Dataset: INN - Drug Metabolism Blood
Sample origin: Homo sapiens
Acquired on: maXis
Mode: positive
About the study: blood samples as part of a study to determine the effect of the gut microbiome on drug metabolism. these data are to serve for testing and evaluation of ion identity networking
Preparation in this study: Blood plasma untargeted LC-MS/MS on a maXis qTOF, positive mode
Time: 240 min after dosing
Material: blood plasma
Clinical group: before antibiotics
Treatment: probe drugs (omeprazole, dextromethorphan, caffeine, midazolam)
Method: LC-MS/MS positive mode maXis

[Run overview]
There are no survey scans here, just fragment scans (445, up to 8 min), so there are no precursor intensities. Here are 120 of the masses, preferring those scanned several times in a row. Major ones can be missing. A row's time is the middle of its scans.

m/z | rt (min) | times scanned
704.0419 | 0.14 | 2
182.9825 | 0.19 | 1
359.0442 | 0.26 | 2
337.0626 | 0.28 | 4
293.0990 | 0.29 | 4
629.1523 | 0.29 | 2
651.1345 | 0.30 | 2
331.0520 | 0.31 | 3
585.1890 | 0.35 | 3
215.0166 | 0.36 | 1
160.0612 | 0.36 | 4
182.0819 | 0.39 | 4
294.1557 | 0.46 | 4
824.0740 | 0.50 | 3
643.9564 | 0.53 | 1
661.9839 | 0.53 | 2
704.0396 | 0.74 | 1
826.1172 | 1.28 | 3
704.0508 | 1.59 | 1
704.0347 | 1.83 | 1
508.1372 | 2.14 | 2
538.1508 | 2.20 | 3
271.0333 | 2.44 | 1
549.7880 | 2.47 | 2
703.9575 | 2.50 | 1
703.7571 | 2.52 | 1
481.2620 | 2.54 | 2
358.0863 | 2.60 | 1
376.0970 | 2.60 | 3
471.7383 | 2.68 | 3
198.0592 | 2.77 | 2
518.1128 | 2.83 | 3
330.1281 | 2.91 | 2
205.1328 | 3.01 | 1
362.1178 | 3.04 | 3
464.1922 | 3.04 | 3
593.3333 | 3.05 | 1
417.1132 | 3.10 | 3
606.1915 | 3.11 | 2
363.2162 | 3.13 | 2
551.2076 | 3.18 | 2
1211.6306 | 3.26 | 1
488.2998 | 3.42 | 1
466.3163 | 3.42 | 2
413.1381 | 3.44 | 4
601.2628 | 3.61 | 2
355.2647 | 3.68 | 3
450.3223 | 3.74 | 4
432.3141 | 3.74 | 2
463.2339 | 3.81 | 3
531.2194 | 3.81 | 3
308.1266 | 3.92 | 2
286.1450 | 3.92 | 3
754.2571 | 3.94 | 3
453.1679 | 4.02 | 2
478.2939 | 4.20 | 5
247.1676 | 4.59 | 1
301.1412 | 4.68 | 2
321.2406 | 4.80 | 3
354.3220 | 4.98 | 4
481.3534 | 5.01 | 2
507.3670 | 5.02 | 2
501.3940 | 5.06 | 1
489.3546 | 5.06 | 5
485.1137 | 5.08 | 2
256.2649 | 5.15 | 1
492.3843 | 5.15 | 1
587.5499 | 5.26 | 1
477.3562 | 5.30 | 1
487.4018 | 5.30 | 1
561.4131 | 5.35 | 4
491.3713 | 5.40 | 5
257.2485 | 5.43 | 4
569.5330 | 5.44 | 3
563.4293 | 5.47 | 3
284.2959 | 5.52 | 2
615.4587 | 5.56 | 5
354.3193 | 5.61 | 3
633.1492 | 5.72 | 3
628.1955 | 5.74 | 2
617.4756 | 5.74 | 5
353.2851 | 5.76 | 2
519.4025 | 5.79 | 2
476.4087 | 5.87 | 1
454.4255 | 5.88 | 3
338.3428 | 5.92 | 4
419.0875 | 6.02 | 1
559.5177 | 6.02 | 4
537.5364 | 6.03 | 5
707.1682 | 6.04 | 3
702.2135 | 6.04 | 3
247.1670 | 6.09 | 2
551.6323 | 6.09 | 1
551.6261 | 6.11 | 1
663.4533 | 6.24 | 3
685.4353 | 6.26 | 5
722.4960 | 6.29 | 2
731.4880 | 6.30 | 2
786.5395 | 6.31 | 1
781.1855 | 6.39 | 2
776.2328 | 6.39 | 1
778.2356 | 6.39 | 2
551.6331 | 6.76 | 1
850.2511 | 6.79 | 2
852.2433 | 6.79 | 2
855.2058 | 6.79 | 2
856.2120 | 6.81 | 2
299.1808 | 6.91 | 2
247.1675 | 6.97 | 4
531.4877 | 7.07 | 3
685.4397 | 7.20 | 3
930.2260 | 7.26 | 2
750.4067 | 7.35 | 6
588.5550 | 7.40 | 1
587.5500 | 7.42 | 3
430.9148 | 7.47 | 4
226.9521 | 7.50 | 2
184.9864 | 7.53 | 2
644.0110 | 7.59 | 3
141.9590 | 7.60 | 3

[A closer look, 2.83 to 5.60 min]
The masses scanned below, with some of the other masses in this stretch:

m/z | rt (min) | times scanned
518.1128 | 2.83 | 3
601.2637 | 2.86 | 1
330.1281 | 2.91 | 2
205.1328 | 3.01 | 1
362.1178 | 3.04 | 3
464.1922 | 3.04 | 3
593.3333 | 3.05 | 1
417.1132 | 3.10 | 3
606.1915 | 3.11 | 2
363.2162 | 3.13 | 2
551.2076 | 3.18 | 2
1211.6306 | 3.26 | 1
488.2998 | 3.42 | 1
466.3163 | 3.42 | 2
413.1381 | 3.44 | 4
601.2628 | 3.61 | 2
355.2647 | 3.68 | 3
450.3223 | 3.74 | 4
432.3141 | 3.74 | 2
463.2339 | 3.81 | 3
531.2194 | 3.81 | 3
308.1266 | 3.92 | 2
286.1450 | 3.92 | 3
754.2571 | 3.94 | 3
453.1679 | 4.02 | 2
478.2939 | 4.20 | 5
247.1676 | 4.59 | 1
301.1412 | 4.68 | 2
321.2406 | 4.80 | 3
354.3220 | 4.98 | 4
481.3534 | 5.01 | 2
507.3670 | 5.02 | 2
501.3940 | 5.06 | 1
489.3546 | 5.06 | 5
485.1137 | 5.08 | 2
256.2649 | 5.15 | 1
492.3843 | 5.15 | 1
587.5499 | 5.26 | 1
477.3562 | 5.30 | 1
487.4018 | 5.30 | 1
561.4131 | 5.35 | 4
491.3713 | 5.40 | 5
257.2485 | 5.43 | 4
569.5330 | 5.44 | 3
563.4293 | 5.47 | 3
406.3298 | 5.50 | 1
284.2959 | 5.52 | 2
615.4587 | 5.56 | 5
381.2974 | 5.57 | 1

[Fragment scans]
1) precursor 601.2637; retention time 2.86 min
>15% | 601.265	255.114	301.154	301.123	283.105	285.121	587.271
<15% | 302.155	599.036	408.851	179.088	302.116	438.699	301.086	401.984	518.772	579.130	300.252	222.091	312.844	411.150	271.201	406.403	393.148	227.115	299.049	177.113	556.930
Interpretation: Ion C33H37N4O7+, likely [M+H]+ of C33H36N4O7; structure open. This scan alone may not settle the call. Confidence 0.86.
Assigned peaks: 601.265 C33H37N4O7+ (precursor); 411.150 C24H19N4O3+ loss of C9H18O4; 301.123 C21H17O2+; 301.086 C20H13O3+; 271.201 C14H27N2O3+; 255.114 C15H15N2O2+; 222.091 C15H12NO+

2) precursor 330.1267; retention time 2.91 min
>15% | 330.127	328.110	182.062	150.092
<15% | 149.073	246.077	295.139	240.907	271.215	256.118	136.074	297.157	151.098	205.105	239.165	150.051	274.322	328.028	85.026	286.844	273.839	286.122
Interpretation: Ion formula probably C17H20N3O2S+.

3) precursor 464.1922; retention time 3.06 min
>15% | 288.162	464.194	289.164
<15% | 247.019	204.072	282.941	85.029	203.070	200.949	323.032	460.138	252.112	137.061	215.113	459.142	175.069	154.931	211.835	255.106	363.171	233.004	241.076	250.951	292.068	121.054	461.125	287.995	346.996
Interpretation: Ion C23H30NO9+, likely [M+H]+ of C23H29NO9; structure open. Confidence 0.90. Likely class: Organooxygen compounds. This scan alone may not settle the call.
Candidates for C23H29NO9 [M+H]+, with the chance of each: COc1cc(C=CC=CC(=O)N2CCCCC2)ccc1OC1OC(C(=O)O)C(O)C(O)C1O (in silico), p=0.18; other, p=0.82
Assigned peaks: 464.194 C23H30NO9+ (precursor); 292.068 C10H14NO9+ loss of C13H16; 288.162 C17H22NO3+ loss of C6H8O6; 255.106 C9H19O8+; 203.070 C12H11O3+; 137.061 C8H9O2+; 85.029 C4H5O2+

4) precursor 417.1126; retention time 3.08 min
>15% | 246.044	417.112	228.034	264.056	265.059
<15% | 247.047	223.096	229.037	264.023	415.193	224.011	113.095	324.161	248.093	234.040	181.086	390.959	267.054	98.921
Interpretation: Ranked ion formulas (unconfirmed): C20H21N2O6S+ 0.14. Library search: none.

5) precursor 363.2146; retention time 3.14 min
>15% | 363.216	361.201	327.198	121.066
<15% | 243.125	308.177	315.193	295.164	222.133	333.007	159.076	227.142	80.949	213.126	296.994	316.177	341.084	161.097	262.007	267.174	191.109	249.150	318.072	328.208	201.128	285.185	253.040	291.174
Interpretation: Ion C21H31O5+, likely [M+H]+ of C21H30O5; structure open. This scan alone may not settle the call. Confidence 0.80.
Candidates for C21H30O5 [M+H]+, with the chance of each: 18-hydroxycorticosterone, CC12CCC(=O)C=C1CCC1C2C(O)CC2(CO)C(C(=O)CO)CCC12, p=0.20; 17,21-dihydroxy-5beta-pregnane-3,11,20-trione, CC12CCC(=O)CC1CCC1C2C(=O)CC2(C)C1CCC2(O)C(=O)CO, p=0.13; Hydrocortisone, CC12CCC(=O)C=C1CCC1C2C(O)CC2(C)C1CCC2(O)C(=O)CO, p=0.06; other, p=0.61
Assigned peaks: 363.216 C21H31O5+ (precursor); 327.198 C21H27O3+ loss of 2 H2O; 315.193 C20H27O3+ loss of CH4O2; 291.174 C21H23O+; 285.185 C19H25O2+ loss of C2H6O3; 267.174 C19H23O+; 249.150 C15H21O3+ loss of C6H10O2; 243.125 C12H19O5+ loss of C9H12; 227.142 C16H19O+ loss of C5H12O4; 213.126 C15H17O+ loss of C6H14O4; 201.128 C14H17O+ loss of C7H14O4; 191.109 C12H15O2+ loss of C9H16O3; 161.097 C11H13O+; 121.066 C8H9O+

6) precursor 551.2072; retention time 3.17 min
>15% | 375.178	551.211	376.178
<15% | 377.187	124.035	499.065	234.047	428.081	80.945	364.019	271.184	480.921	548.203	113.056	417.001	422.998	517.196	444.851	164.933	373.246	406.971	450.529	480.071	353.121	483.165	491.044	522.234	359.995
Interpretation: Ion formula probably C25H36NaO12+. This scan alone may not settle the call. Confidence 0.78.
Assigned peaks: 551.211 C25H36NaO12+ (precursor); 375.178 C19H28NaO6+ loss of C6H8O6; 113.056 C4H10NaO2+

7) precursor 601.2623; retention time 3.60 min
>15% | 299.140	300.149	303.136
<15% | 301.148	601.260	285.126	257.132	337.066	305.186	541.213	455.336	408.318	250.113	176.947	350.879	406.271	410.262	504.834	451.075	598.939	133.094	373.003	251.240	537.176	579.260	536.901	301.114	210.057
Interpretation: Ion formula probably C33H37N4O7+. This scan alone may not settle the call. Confidence 0.77.
Assigned peaks: 601.260 C33H37N4O7+ (precursor); 541.213 C30H29N4O6+ loss of C3H8O; 410.262 C28H32N3+ loss of C5H5NO7; 300.149 C20H18N3+

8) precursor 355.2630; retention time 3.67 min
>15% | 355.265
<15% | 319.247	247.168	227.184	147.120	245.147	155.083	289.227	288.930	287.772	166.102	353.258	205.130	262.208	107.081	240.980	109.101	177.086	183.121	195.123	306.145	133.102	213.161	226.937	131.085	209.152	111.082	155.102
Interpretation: Ion formula probably C24H35O2+. This scan alone may not settle the call.

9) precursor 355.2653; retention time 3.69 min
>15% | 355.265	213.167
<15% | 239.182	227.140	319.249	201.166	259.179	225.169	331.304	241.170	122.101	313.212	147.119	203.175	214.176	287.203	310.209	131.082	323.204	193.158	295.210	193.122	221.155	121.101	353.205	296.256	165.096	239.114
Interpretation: Ion formula probably C24H35O2+. This scan alone may not settle the call.

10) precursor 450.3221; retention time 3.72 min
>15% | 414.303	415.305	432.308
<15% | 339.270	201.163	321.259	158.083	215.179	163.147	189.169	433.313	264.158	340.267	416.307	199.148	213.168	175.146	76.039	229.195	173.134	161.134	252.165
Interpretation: C26H43NO5, seen as [M+H]+. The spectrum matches Glycoursodeoxycholic acid, C(CC(=O)NCC(=O)O)C(C)C1CCC2C3C(O)CC4CC(O)CCC4(C)C3CCC12C (MSI level 2). Ambiguous: Glycohyodeoxycholic acid (CC(CCC(=O)NCC(=O)O)C1CCC2C3CC(O)C4CC(O)CCC4(C)C3CCC12C) fits too.
Assigned peaks: 432.308 C26H42NO4+ loss of H2O; 414.303 C26H40NO3+ loss of 2 H2O; 340.267 C23H34NO+; 339.270 C24H35O+; 321.259 C24H33+; 229.195 C17H25+; 215.179 C16H23+; 201.163 C15H21+; 199.148 C15H19+; 173.134 C13H17+; 163.147 C12H19+; 161.134 C12H17+; 158.083 C7H12NO3+

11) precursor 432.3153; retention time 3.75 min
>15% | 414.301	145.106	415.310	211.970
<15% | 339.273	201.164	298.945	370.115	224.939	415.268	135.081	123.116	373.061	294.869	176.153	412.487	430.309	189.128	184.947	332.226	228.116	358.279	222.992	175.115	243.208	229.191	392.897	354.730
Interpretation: Comes out with scan 10, and together they fit one molecule, C26H43NO5, as [M+H]+ there and [M+H-H2O]+ here. So this ion is probably C26H42NO4+.
Assigned peaks: 414.301 C26H40NO3+ loss of H2O; 332.226 C20H30NO3+ loss of C6H12O; 243.208 C18H27+ loss of C8H15NO4; 201.164 C15H21+; 189.128 C13H17O+; 135.081 C9H11O+; 123.116 C9H15+

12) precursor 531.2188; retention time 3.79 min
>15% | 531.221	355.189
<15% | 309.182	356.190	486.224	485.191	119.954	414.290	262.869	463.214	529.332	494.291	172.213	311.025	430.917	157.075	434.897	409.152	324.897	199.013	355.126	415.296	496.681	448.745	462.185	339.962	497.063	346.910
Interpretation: Composition C26H36NaO10+; not identified further. This scan alone may not settle the call. Confidence 0.95.
Assigned peaks: 531.221 C26H36NaO10+ (precursor); 409.152 C20H25O9+ loss of C6H11NaO

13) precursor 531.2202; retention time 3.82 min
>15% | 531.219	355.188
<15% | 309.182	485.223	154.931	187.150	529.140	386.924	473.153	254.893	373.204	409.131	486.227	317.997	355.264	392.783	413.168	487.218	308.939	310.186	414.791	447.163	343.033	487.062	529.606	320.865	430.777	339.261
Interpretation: Ion formula probably C26H36NaO10+. Confidence 0.52.
Assigned peaks: 531.219 C26H36NaO10+ (precursor); 355.188 C20H28NaO4+ loss of C6H8O6; 187.150 C14H19+

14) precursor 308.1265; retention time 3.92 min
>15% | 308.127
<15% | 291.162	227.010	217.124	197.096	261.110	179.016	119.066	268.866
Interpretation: Composition C17H19NNaO3+; not identified further. This ion alone may not settle the call.

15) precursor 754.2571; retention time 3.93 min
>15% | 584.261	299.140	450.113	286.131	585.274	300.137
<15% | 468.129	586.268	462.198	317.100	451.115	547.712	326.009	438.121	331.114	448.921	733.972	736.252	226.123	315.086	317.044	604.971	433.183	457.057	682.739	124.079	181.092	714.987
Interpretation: Ranked ion formulas (unconfirmed): C34H44NO18+ 0.26. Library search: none.

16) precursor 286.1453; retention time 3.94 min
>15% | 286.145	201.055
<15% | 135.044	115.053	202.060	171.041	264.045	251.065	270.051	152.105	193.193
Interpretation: Composition C17H20NO3+; not identified further. This scan alone may not settle the call. Confidence 0.92.
Assigned peaks: 286.145 C17H20NO3+ (precursor); 201.055 C12H9O3+ loss of C5H11N; 135.044 C8H7O2+ loss of C9H13NO; 115.053 C9H7+ loss of C8H13NO3

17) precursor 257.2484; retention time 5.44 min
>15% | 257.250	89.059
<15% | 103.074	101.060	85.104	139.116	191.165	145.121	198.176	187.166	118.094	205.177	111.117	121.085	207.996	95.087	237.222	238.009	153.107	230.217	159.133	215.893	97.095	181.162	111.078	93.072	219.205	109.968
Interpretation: Composition C16H33O2+; not identified further.

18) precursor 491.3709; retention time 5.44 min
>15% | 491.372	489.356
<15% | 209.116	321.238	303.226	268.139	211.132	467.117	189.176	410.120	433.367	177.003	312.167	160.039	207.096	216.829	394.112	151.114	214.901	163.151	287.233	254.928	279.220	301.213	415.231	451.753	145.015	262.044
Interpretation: Ion formula probably C30H51O5+. This scan alone may not settle the call.

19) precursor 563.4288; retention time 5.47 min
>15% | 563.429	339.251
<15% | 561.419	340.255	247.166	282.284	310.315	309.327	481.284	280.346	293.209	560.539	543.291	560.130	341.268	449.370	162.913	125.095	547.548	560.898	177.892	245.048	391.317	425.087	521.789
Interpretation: Ion C32H60NaO6+, likely [M+Na]+ of C32H60O6; structure open. Confidence 0.73.
Assigned peaks: 563.429 C32H60NaO6+ (precursor); 247.166 C14H24NaO2+

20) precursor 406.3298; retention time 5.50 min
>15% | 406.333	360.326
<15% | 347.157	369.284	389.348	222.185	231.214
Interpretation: Ion formula probably C25H44NO3+. This scan alone may not settle the call. Confidence 0.78.
Candidates for C25H43NO3 [M+H]+, with the chance of each: 2-(hexadecylamino)-3-(4-hydroxyphenyl)propanoic acid, CCCCCCCCCCCCCCCCNC(Cc1ccc(O)cc1)C(=O)O, p=0.10; 2-(1-methyl-4-octadecanoylpyrrol-2-yl)acetic acid, CCCCCCCCCCCCCCCCCC(=O)c1cc(CC(=O)O)n(C)c1, p=0.05; other, p=0.85
Assigned peaks: 406.333 C25H44NO3+ (precursor); 360.326 C24H42NO+ loss of CH2O2; 222.185 C14H24NO+ loss of C11H20O2

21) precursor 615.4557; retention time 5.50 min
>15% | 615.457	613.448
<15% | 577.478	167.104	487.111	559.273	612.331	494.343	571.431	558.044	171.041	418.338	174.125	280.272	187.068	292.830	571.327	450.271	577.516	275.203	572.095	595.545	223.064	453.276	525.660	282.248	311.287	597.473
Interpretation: Ion formula probably C36H64NaO6+. This scan alone may not settle the call.

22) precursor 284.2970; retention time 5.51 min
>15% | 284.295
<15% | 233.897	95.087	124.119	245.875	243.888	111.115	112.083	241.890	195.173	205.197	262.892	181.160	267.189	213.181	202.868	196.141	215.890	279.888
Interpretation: Ion formula probably C18H38NO+. This scan alone may not settle the call.

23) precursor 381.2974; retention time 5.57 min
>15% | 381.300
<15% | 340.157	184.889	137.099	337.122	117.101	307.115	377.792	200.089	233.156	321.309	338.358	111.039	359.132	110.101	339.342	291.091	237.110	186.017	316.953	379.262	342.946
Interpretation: Composition C21H42NaO4+; not identified further. This ion alone may not settle the call.

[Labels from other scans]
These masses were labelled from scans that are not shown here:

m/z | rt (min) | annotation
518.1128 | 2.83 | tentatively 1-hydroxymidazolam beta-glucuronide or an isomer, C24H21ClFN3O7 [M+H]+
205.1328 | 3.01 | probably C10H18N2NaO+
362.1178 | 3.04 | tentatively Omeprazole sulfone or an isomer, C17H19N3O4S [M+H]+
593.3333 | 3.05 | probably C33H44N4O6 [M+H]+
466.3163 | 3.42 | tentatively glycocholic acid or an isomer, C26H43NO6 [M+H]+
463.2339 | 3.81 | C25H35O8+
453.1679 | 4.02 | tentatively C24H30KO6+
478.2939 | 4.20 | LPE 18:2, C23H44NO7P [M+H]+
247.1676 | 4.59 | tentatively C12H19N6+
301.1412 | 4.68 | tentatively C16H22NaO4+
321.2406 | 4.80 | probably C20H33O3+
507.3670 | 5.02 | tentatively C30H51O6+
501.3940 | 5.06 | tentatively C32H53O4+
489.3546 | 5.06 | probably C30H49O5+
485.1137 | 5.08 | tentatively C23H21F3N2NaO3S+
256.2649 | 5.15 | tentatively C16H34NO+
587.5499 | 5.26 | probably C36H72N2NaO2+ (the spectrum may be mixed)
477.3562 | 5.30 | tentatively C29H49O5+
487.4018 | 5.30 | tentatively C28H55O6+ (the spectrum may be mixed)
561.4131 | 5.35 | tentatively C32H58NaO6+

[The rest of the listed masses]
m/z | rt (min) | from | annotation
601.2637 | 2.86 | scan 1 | probably C33H36N4O7 [M+H]+
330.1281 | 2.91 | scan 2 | tentatively C17H20N3O2S+
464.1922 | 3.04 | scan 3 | probably C23H29NO9 [M+H]+
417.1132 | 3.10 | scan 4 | no label
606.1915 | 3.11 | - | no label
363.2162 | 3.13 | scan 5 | probably C21H30O5 [M+H]+
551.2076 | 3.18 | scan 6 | tentatively C25H36NaO12+
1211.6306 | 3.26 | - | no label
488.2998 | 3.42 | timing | probably [M+Na]+ of the molecule that gives 466.3163 (tentatively glycocholic acid or an isomer)
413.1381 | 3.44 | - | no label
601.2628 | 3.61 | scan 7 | tentatively C33H37N4O7+
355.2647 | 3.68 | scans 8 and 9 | tentatively C24H35O2+
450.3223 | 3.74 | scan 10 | putatively Glycoursodeoxycholic acid or an isomer, C26H43NO5 [M+H]+
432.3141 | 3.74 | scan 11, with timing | probably [M+H-H2O]+ of the molecule that gives 450.3223 (putatively Glycoursodeoxycholic acid or an isomer)
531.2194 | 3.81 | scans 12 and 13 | probably C26H36NaO10+
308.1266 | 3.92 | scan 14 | probably C17H19NNaO3+
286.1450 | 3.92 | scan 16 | probably C17H20NO3+
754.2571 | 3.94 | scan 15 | no label
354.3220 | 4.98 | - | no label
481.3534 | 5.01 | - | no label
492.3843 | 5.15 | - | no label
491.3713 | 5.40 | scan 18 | tentatively C30H51O5+
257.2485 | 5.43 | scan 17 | probably C16H33O2+
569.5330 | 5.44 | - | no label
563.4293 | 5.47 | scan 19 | probably C32H60O6 [M+Na]+
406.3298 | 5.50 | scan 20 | tentatively C25H44NO3+
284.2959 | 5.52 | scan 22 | tentatively C18H38NO+
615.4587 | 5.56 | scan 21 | tentatively C36H64NaO6+
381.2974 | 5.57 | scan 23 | probably C21H42NaO4+

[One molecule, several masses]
- At 3.42 min, 2 masses probably come from one molecule, tentatively glycocholic acid or an isomer (C26H43NO6): 466.3163 [M+H]+ and 488.2998 [M+Na]+.
- At 3.74 min, 2 masses probably come from one molecule, putatively Glycoursodeoxycholic acid or an isomer (C26H43NO5): 450.3223 [M+H]+ and 432.3141 [M+H-H2O]+.